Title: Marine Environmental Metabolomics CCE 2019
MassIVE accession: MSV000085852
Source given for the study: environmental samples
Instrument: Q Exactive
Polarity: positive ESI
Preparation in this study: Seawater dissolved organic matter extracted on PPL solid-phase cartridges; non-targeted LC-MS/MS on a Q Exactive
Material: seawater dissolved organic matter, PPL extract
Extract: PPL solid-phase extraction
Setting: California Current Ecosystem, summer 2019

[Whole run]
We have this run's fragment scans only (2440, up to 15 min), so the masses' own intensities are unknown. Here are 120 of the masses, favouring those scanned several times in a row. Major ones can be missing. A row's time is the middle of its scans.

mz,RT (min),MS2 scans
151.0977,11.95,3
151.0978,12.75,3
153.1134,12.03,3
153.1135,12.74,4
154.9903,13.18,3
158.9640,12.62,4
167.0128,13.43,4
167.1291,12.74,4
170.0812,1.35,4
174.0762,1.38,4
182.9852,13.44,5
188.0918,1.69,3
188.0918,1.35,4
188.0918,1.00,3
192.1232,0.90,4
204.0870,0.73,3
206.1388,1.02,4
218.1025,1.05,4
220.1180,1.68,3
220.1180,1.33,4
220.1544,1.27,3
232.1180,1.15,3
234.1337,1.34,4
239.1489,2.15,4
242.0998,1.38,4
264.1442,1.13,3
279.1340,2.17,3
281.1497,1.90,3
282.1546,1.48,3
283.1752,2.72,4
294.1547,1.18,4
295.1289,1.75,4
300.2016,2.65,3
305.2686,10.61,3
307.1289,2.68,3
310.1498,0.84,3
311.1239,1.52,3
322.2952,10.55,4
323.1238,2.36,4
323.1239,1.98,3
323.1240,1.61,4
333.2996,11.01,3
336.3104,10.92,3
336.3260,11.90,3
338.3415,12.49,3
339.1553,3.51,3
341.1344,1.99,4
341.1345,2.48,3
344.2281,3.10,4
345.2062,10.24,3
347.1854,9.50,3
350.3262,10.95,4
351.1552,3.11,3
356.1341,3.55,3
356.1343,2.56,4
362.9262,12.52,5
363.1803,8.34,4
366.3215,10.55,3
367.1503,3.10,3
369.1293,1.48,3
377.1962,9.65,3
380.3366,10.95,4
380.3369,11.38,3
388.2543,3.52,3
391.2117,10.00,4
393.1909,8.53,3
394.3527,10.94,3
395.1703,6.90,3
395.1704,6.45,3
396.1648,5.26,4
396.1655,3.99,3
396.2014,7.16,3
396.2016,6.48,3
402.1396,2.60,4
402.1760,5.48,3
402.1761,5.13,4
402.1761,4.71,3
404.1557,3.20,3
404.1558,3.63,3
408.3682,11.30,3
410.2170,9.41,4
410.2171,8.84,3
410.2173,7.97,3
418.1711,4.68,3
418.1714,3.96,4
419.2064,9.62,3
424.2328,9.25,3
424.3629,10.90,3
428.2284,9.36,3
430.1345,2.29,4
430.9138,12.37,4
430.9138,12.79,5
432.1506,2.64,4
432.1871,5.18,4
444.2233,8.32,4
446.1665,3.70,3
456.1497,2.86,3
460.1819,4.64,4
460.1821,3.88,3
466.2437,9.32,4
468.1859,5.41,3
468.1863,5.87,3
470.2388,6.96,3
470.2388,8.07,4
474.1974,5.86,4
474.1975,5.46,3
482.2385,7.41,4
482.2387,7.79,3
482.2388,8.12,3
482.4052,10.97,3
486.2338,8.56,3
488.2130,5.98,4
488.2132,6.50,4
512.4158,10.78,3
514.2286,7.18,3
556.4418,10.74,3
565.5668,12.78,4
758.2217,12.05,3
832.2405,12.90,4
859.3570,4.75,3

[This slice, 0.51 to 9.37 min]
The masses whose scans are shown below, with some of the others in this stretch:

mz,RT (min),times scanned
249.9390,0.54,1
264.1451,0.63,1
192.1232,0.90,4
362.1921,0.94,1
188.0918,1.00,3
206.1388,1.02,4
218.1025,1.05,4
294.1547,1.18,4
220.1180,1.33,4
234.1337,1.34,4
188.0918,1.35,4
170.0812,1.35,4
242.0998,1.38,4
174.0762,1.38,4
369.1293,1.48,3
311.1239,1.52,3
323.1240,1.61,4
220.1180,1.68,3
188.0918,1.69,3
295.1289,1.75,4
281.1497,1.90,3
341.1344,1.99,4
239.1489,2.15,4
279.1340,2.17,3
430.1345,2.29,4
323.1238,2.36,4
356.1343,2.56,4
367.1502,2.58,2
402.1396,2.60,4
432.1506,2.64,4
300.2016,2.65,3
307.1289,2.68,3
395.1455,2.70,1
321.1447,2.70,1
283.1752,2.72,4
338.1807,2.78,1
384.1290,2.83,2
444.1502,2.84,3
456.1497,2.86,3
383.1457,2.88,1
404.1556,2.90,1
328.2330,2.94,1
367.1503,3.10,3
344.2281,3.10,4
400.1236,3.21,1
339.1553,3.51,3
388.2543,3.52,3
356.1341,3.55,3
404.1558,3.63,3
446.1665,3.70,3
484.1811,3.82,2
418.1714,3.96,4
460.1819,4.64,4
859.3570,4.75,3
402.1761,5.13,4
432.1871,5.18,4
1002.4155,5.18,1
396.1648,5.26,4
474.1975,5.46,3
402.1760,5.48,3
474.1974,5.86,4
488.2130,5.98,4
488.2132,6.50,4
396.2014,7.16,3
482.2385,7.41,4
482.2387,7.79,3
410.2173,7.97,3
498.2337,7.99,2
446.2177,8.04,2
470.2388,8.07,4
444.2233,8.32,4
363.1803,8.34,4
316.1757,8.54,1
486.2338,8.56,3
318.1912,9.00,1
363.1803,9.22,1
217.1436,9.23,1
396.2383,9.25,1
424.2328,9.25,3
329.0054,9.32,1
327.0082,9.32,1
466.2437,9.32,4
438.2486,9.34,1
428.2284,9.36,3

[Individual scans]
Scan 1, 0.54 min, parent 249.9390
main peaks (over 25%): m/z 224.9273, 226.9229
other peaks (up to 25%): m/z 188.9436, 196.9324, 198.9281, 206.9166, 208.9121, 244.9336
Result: Likely inorganic or metal-containing ion.

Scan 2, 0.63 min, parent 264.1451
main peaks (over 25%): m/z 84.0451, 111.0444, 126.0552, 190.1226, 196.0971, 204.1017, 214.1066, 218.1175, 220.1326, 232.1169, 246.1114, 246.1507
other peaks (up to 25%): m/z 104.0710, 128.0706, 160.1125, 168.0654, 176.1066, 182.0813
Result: Fragments with one fitting formula: 104.0710 C4H10NO2+, 84.0451 C4H6NO+. Commonly read as 84.0451 (glutamate or glutamine fragment), though other structures fit.

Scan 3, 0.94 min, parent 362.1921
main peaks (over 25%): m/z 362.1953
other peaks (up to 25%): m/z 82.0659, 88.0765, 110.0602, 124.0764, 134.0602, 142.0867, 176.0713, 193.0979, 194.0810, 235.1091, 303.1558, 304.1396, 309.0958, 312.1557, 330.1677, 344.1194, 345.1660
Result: The ion is C15H28N3O7+.
Peak formulas, by exact mass: 362.1953 C15H28N3O7+ (precursor) | 345.1660 C15H25N2O7+ | 330.1677 C14H24N3O6+ | 312.1557 C14H22N3O5+ | 304.1396 C13H22NO7+ | 303.1558 C13H23N2O6+ | 235.1091 C12H15N2O3+ | 194.0810 C10H12NO3+ | 193.0979 C10H13N2O2+ | 176.0713 C10H10NO2+ | 142.0867 C7H12NO2+ | 134.0602 C8H8NO+ | 124.0764 C7H10NO+ | 110.0602 C6H8NO+ | 88.0765 C4H10NO+ | 82.0659 C5H8N+

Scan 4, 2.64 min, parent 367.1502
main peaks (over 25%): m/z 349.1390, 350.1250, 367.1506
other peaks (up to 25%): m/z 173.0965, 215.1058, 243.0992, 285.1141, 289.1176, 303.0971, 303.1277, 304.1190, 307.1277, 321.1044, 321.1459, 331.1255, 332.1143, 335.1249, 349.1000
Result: Best ion formula, uncertain: C17H23N2O7+. A better scan would help confirm this.
Peak formulas, by exact mass: 367.1506 C17H23N2O7+ (precursor) | 350.1250 C17H20NO7+ | 335.1249 C16H19N2O6+ | 332.1143 C17H18NO6+ | 321.1459 C16H21N2O5+ | 304.1190 C16H18NO5+ | 289.1176 C12H19NO7+• | 243.0992 C10H15N2O5+ | 173.0965 C12H13O+

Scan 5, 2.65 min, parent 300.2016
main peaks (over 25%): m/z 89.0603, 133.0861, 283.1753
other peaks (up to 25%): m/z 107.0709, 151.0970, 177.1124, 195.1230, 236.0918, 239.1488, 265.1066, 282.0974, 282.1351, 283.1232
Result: [M+NH4]+ of C12H26O7: Hexaethylene glycol, OCCOCCOCCOCCOCCOCCO. Likely class: Organooxygen compounds.
Candidates for C12H26O7 [M+NH4]+, with the chance of each: 95% Hexaethylene glycol, OCCOCCOCCOCCOCCOCCO | 5% something else
Peak formulas, by exact mass: 283.1753 C12H27O7+ | 133.0861 C6H13O3+ (piece *CCOCCOCCO) | 89.0603 C4H9O2+ (piece *CCOCCO)

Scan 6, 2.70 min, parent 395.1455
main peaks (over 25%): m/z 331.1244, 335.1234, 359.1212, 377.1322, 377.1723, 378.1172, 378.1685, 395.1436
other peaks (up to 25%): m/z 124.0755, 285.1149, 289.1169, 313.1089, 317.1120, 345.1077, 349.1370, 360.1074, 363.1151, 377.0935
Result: No confident match or formula.

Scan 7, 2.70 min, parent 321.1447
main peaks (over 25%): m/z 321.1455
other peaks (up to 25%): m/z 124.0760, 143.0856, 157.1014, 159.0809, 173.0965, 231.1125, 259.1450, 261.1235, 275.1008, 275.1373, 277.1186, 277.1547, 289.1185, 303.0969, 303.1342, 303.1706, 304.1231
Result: The ion is C16H21N2O5+. A better scan would help confirm this.
Candidates for C16H22N2O6 [M+H-H2O]+, with the chance of each: 16% Pyriferine b, C=C1CCC(OC)C(=O)C1=C(O)C1(C)NC(=O)CCC(N)C(=O)O1 | 84% something else
Peak formulas, by exact mass: 321.1455 C16H21N2O5+ (precursor) | 303.1342 C16H19N2O4+ | 289.1185 C15H17N2O4+ | 277.1547 C15H21N2O3+ | 277.1186 C14H17N2O4+ | 261.1235 C14H17N2O3+ | 259.1450 C15H19N2O2+ | 173.0965 C12H13O+ | 159.0809 C11H11O+ | 157.1014 C12H13+ | 143.0856 C11H11+ | 124.0760 C7H10NO+

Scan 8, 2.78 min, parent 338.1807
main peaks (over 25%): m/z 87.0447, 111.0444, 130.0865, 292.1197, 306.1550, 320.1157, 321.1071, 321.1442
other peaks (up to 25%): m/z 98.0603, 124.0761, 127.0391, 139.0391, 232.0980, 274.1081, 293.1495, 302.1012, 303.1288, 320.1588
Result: Best ion formula, uncertain: C14H28NO8+. The call may need more than this one scan.
Peak formulas, by exact mass: 306.1550 C13H24NO7+ | 139.0391 C7H7O3+ | 130.0865 C6H12NO2+ | 127.0391 C6H7O3+ | 124.0761 C7H10NO+ | 111.0444 C6H7O2+ | 98.0603 C5H8NO+ | 87.0447 C4H7O2+

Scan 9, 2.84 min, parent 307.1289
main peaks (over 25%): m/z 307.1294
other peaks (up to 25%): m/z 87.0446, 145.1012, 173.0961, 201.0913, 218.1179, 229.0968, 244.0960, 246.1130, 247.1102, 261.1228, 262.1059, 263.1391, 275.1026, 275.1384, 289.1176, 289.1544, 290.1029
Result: The ion is C15H19N2O5+.

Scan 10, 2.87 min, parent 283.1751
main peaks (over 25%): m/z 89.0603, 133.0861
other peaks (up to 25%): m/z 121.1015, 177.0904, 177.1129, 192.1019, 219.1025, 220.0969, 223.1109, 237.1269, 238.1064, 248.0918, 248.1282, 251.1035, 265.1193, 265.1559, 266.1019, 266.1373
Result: This mass peaks at the same time as that of scan 5, and together they fit one molecule, C12H26O7, as [M+NH4]+ there and [M+H]+ here. Going by this scan only: Formula candidates: C12H27O7+, score 0.60. The first would be C12H26O7 as [M+H]+. If C12H27O7+: assigned ions: 177.1129 C8H17O4+, 133.0861 C6H13O3+, 89.0603 C4H9O2+. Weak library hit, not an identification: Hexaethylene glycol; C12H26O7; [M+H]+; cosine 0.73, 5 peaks.

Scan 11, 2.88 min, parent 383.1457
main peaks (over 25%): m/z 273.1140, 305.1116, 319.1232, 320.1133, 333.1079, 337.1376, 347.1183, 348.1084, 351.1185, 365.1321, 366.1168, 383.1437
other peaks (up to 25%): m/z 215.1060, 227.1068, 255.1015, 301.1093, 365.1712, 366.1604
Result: Unknown.

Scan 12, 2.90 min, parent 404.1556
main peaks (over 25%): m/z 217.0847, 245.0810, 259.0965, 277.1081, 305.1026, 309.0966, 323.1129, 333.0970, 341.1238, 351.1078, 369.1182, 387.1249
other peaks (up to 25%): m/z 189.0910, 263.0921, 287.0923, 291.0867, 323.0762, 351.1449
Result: Formula candidates: C17H26NO10+, score 0.77. The first would be C17H22O10 as [M+NH4]+. If C17H26NO10+: fragment formulas: 369.1182 C17H21O9+, 351.1078 C17H19O8+, 341.1238 C16H21O8+, 333.0970 C17H17O7+, 323.1129 C16H19O7+, 323.0762 C15H15O8+, 305.1026 C16H17O6+, 291.0867 C15H15O6+, 287.0923 C16H15O5+, 277.1081 C15H17O5+, 263.0921 C14H15O5+, 259.0965 C15H15O4+, 245.0810 C14H13O4+, 189.0910 C12H13O2+.

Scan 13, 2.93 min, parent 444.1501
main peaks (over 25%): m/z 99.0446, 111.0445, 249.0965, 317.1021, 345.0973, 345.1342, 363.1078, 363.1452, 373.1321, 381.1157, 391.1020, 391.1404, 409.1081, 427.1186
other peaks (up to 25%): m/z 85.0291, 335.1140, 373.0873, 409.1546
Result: Likely formula C19H22O11 ([M+NH4]+, ion C19H26NO11+).
Peak formulas, by exact mass: 363.1078 C18H19O8+ | 345.0973 C18H17O7+ | 335.1140 C17H19O7+ | 317.1021 C17H17O6+ | 111.0445 C6H7O2+ | 99.0446 C5H7O2+ | 85.0291 C4H5O2+

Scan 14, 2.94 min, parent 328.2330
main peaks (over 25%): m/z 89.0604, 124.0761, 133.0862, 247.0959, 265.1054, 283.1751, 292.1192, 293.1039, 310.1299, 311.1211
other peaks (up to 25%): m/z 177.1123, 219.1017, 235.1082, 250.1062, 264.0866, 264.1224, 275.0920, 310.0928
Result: The ion is C14H34NO7+. Much of the strong signal is not assigned to this ion.

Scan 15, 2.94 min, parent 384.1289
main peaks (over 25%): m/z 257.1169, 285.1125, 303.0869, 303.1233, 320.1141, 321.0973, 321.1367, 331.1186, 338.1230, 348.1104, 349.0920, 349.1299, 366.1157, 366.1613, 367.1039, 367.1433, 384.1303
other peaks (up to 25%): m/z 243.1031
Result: Best ion formula, uncertain: C17H22NO9+.
Peak formulas, by exact mass: 384.1303 C17H22NO9+ (precursor) | 367.1039 C17H19O9+ | 349.0920 C17H17O8+ | 348.1104 C17H18NO7+ | 321.0973 C16H17O7+ | 320.1141 C16H18NO6+ | 303.0869 C16H15O6+ | 243.1031 C15H15O3+

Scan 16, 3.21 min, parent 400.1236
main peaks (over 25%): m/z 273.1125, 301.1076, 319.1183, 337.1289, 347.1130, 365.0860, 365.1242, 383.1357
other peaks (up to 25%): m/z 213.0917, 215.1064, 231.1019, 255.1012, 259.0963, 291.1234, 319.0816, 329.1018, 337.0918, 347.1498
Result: Best ion formula, uncertain: C17H22NO10+.

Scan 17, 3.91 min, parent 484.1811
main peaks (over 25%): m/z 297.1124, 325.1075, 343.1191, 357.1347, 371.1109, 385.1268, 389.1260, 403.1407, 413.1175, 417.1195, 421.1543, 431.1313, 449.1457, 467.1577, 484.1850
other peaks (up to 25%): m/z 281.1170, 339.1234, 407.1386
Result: The ion is C22H30NO11+.
Peak formulas, by exact mass: 484.1850 C22H30NO11+ (precursor) | 467.1577 C22H27O11+ | 449.1457 C22H25O10+ | 417.1195 C21H21O9+ | 403.1407 C21H23O8+ | 389.1260 C20H21O8+ | 357.1347 C20H21O6+ | 343.1191 C19H19O6+ | 339.1234 C20H19O5+ | 325.1075 C19H17O5+

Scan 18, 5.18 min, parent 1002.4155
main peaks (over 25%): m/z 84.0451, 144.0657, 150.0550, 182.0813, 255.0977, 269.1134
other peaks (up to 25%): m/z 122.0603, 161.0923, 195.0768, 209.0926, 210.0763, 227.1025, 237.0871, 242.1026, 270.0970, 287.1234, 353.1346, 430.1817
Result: Fragments with one fitting formula: 161.0923 C6H13N2O3+, 144.0657 C6H10NO3+, 122.0603 C7H8NO+, 84.0451 C4H6NO+. Commonly read as 84.0451 (glutamate or glutamine fragment), though other structures fit.

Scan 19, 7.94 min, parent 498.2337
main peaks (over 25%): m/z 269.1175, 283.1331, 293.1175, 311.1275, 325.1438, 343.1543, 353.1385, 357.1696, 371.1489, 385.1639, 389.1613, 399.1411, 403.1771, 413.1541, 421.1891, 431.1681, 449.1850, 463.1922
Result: Likely formula C24H32O10 ([M+NH4]+, ion C24H36NO10+).

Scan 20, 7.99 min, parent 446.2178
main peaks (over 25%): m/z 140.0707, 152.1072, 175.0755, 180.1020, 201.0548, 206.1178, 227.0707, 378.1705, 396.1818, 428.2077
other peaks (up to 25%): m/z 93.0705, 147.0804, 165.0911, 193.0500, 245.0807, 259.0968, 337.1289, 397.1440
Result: The ion is C24H32NO7+. A better scan would help confirm this.
Peak formulas, by exact mass: 428.2077 C24H30NO6+ | 396.1818 C23H26NO5+ | 378.1705 C23H24NO4+ | 337.1289 C17H21O7+ | 259.0968 C15H15O4+ | 227.0707 C14H11O3+ | 206.1178 C12H16NO2+ | 201.0548 C12H9O3+ | 193.0500 C10H9O4+ | 180.1020 C10H14NO2+ | 175.0755 C11H11O2+ | 165.0911 C10H13O2+ | 152.1072 C9H14NO+ | 147.0804 C10H11O+ | 140.0707 C7H10NO2+ | 93.0705 C7H9+

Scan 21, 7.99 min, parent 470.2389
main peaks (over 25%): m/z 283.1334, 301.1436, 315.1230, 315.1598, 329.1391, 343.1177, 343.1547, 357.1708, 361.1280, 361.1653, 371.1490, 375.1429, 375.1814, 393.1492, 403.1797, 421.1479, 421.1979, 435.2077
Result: The ion is C23H36NO9+.

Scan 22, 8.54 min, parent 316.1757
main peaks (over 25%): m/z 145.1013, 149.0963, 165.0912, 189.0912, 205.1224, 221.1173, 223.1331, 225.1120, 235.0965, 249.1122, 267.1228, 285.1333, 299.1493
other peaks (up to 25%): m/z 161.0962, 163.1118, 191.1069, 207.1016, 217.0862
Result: Likely formula C15H22O6 ([M+NH4]+, ion C15H26NO6+).
Peak formulas, by exact mass: 299.1493 C15H23O6+ | 285.1333 C14H21O6+ | 267.1228 C14H19O5+ | 249.1122 C14H17O4+ | 235.0965 C13H15O4+ | 225.1120 C12H17O4+ | 223.1331 C13H19O3+ | 221.1173 C13H17O3+ | 217.0862 C13H13O3+ | 207.1016 C12H15O3+ | 205.1224 C13H17O2+ | 191.1069 C12H15O2+ | 189.0912 C12H13O2+ | 165.0912 C10H13O2+ | 163.1118 C11H15O+ | 161.0962 C11H13O+ | 149.0963 C10H13O+ | 145.1013 C11H13+

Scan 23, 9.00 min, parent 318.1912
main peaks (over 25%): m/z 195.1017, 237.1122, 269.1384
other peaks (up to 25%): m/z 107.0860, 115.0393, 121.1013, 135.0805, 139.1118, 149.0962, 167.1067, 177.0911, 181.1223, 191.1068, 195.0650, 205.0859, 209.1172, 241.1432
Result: Likely formula C15H24O6 ([M+NH4]+, ion C15H28NO6+).
Peak formulas, by exact mass: 269.1384 C14H21O5+ | 237.1122 C13H17O4+ | 209.1172 C12H17O3+ | 205.0859 C12H13O3+ | 167.1067 C10H15O2+ | 149.0962 C10H13O+ | 107.0860 C8H11+

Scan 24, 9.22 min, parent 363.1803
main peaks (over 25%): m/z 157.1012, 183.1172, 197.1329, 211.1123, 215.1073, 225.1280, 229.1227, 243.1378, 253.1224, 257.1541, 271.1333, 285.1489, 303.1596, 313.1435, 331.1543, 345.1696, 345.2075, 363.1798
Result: Likely formula C20H26O6 ([M+H]+, ion C20H27O6+).
Peak formulas, by exact mass: 363.1798 C20H27O6+ (precursor) | 345.1696 C20H25O5+ | 331.1543 C19H23O5+ | 313.1435 C19H21O4+ | 303.1596 C18H23O4+ | 285.1489 C18H21O3+ | 271.1333 C17H19O3+ | 257.1541 C17H21O2+ | 253.1224 C17H17O2+ | 229.1227 C15H17O2+ | 225.1280 C16H17O+ | 215.1073 C14H15O2+ | 211.1123 C15H15O+ | 197.1329 C15H17+ | 183.1172 C14H15+ | 157.1012 C12H13+

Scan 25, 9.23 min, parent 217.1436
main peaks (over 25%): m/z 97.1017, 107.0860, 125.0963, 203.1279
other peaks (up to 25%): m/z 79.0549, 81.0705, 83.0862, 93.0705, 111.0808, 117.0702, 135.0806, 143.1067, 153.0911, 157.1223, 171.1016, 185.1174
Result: [M+H]+ of C11H20O4, probably Dimethyl azelate, COC(=O)CCCCCCCC(=O)OC. Likely class: Fatty Acyls.
Candidates for C11H20O4 [M+H]+, with the chance of each: 71% Dimethyl azelate, COC(=O)CCCCCCCC(=O)OC | 4% 10-Methoxy-10-oxodecanoic acid, COC(=O)CCCCCCCCC(=O)O | 25% something else
Peak formulas, by exact mass: 203.1279 C10H19O4+ | 185.1174 C10H17O3+ | 171.1016 C9H15O3+ | 157.1223 C9H17O2+ (piece *CCCCCCCC(=O)OC) | 153.0911 C9H13O2+ | 135.0806 C9H11O+ | 125.0963 C8H13O+ | 107.0860 C8H11+ | 97.1017 C7H13+ | 93.0705 C7H9+ | 83.0862 C6H11+ | 81.0705 C6H9+ | 79.0549 C6H7+

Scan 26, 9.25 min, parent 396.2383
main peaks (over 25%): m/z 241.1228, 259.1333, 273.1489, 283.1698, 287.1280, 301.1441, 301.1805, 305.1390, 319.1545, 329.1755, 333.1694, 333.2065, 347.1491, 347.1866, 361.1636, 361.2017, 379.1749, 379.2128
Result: Likely formula C21H30O6 ([M+NH4]+, ion C21H34NO6+).
Peak formulas, by exact mass: 379.2128 C21H31O6+ | 361.2017 C21H29O5+ | 347.1866 C20H27O5+ | 333.2065 C20H29O4+ | 329.1755 C20H25O4+ | 319.1545 C18H23O5+ | 301.1805 C19H25O3+ | 301.1441 C18H21O4+ | 283.1698 C19H23O2+

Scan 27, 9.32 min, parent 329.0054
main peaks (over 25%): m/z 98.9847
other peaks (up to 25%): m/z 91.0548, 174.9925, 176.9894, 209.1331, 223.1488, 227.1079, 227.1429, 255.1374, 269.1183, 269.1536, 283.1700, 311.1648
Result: Best ion formula, uncertain: C9H19Cl3O4P+. The selected precursor is its M+2 isotope peak.

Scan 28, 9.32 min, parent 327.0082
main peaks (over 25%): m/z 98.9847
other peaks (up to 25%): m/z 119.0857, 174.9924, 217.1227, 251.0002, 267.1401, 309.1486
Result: Best ion formula, uncertain: C9H19Cl3O4P+.

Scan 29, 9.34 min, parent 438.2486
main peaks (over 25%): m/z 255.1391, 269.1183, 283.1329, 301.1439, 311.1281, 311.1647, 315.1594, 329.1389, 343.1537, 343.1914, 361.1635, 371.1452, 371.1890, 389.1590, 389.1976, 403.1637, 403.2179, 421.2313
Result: Best ion formula, uncertain: C23H36NO7+. Another ion of the same compound would help confirm this.

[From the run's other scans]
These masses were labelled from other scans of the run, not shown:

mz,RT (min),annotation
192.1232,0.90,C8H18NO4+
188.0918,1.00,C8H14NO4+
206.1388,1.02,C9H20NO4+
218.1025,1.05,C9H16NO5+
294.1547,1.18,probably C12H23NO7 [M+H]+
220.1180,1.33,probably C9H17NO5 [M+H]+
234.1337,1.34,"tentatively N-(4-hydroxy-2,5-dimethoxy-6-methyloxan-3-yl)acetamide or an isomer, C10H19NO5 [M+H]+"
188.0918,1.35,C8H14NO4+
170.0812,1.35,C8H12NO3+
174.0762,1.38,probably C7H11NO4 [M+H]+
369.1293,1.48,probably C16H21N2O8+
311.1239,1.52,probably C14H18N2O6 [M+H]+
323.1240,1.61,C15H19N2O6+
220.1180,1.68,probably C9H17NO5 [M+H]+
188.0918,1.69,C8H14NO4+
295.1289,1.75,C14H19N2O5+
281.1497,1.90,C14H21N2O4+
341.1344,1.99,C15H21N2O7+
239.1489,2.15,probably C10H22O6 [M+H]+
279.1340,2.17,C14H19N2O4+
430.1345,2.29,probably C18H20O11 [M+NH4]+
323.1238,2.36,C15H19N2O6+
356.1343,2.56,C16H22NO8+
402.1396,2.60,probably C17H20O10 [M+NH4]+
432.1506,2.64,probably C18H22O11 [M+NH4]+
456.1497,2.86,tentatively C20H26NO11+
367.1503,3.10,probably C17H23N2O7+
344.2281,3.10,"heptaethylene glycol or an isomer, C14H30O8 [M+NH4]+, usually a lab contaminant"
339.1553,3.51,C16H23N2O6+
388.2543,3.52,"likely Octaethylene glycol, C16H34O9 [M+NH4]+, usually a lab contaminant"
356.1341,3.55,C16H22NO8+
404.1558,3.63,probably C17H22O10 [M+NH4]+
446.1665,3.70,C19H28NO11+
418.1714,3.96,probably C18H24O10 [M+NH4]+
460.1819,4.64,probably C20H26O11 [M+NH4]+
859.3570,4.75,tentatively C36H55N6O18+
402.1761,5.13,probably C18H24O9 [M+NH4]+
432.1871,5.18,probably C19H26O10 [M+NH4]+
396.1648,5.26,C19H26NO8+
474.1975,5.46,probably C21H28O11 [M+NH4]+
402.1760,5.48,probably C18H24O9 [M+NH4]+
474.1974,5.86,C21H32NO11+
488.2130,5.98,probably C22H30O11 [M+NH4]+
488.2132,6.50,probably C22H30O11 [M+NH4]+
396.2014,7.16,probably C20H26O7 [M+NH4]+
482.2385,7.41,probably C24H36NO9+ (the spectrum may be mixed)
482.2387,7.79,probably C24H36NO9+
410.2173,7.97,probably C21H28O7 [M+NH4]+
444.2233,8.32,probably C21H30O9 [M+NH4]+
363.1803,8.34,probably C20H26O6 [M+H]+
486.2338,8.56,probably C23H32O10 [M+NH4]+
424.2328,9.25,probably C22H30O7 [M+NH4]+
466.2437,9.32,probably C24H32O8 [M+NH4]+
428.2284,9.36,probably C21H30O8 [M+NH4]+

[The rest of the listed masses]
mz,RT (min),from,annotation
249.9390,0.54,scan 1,probably an inorganic or metal-containing ion
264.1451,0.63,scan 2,unlabelled
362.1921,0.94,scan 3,C15H28N3O7+
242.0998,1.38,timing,probably [M+Na]+ of the molecule that gives 220.1180 (C9H17NO5)
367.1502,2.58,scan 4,tentatively C17H23N2O7+
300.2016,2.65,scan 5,"Hexaethylene glycol, C12H26O7 [M+NH4]+, usually a lab contaminant"
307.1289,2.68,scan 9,probably C15H19N2O5+
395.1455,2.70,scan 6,unlabelled
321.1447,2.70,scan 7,probably C16H21N2O5+
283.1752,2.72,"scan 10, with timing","probably [M+H]+ of the molecule that gives 300.2016 (Hexaethylene glycol), usually a lab contaminant"
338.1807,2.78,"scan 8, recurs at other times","tentatively C14H28NO8+ (perhaps background, or a peak's tail)"
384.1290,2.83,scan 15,tentatively C17H22NO9+
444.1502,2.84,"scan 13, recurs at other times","probably C19H22O11 [M+NH4]+ (perhaps background, or a peak's tail)"
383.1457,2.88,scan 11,unlabelled
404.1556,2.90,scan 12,unlabelled
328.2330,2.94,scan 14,probably C14H34NO7+ (the spectrum may be mixed)
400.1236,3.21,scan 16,tentatively C17H22NO10+
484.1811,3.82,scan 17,C22H30NO11+
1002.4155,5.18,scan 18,unlabelled
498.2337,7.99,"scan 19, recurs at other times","probably C24H32O10 [M+NH4]+ (perhaps background, or a peak's tail)"
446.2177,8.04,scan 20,probably C24H32NO7+
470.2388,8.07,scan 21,probably C23H36NO9+
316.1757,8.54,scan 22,probably C15H22O6 [M+NH4]+
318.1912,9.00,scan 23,probably C15H24O6 [M+NH4]+
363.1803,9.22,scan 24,probably C20H26O6 [M+H]+
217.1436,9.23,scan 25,"likely Dimethyl azelate, C11H20O4 [M+H]+"
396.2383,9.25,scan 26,probably C21H30O6 [M+NH4]+
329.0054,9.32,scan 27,perhaps an isotope peak of C9H19Cl3O4P+
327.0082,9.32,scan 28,tentatively C9H19Cl3O4P+
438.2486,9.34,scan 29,tentatively C23H36NO7+

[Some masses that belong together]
- At 1.33 min, 2 masses probably come from one molecule, C9H17NO5: 220.1180 [M+H]+ and 242.0998 [M+Na]+.
- At 2.65 min, 2 masses probably come from one molecule, Hexaethylene glycol (C12H26O7), usually a lab contaminant: 300.2016 [M+NH4]+ and 283.1752 [M+H]+.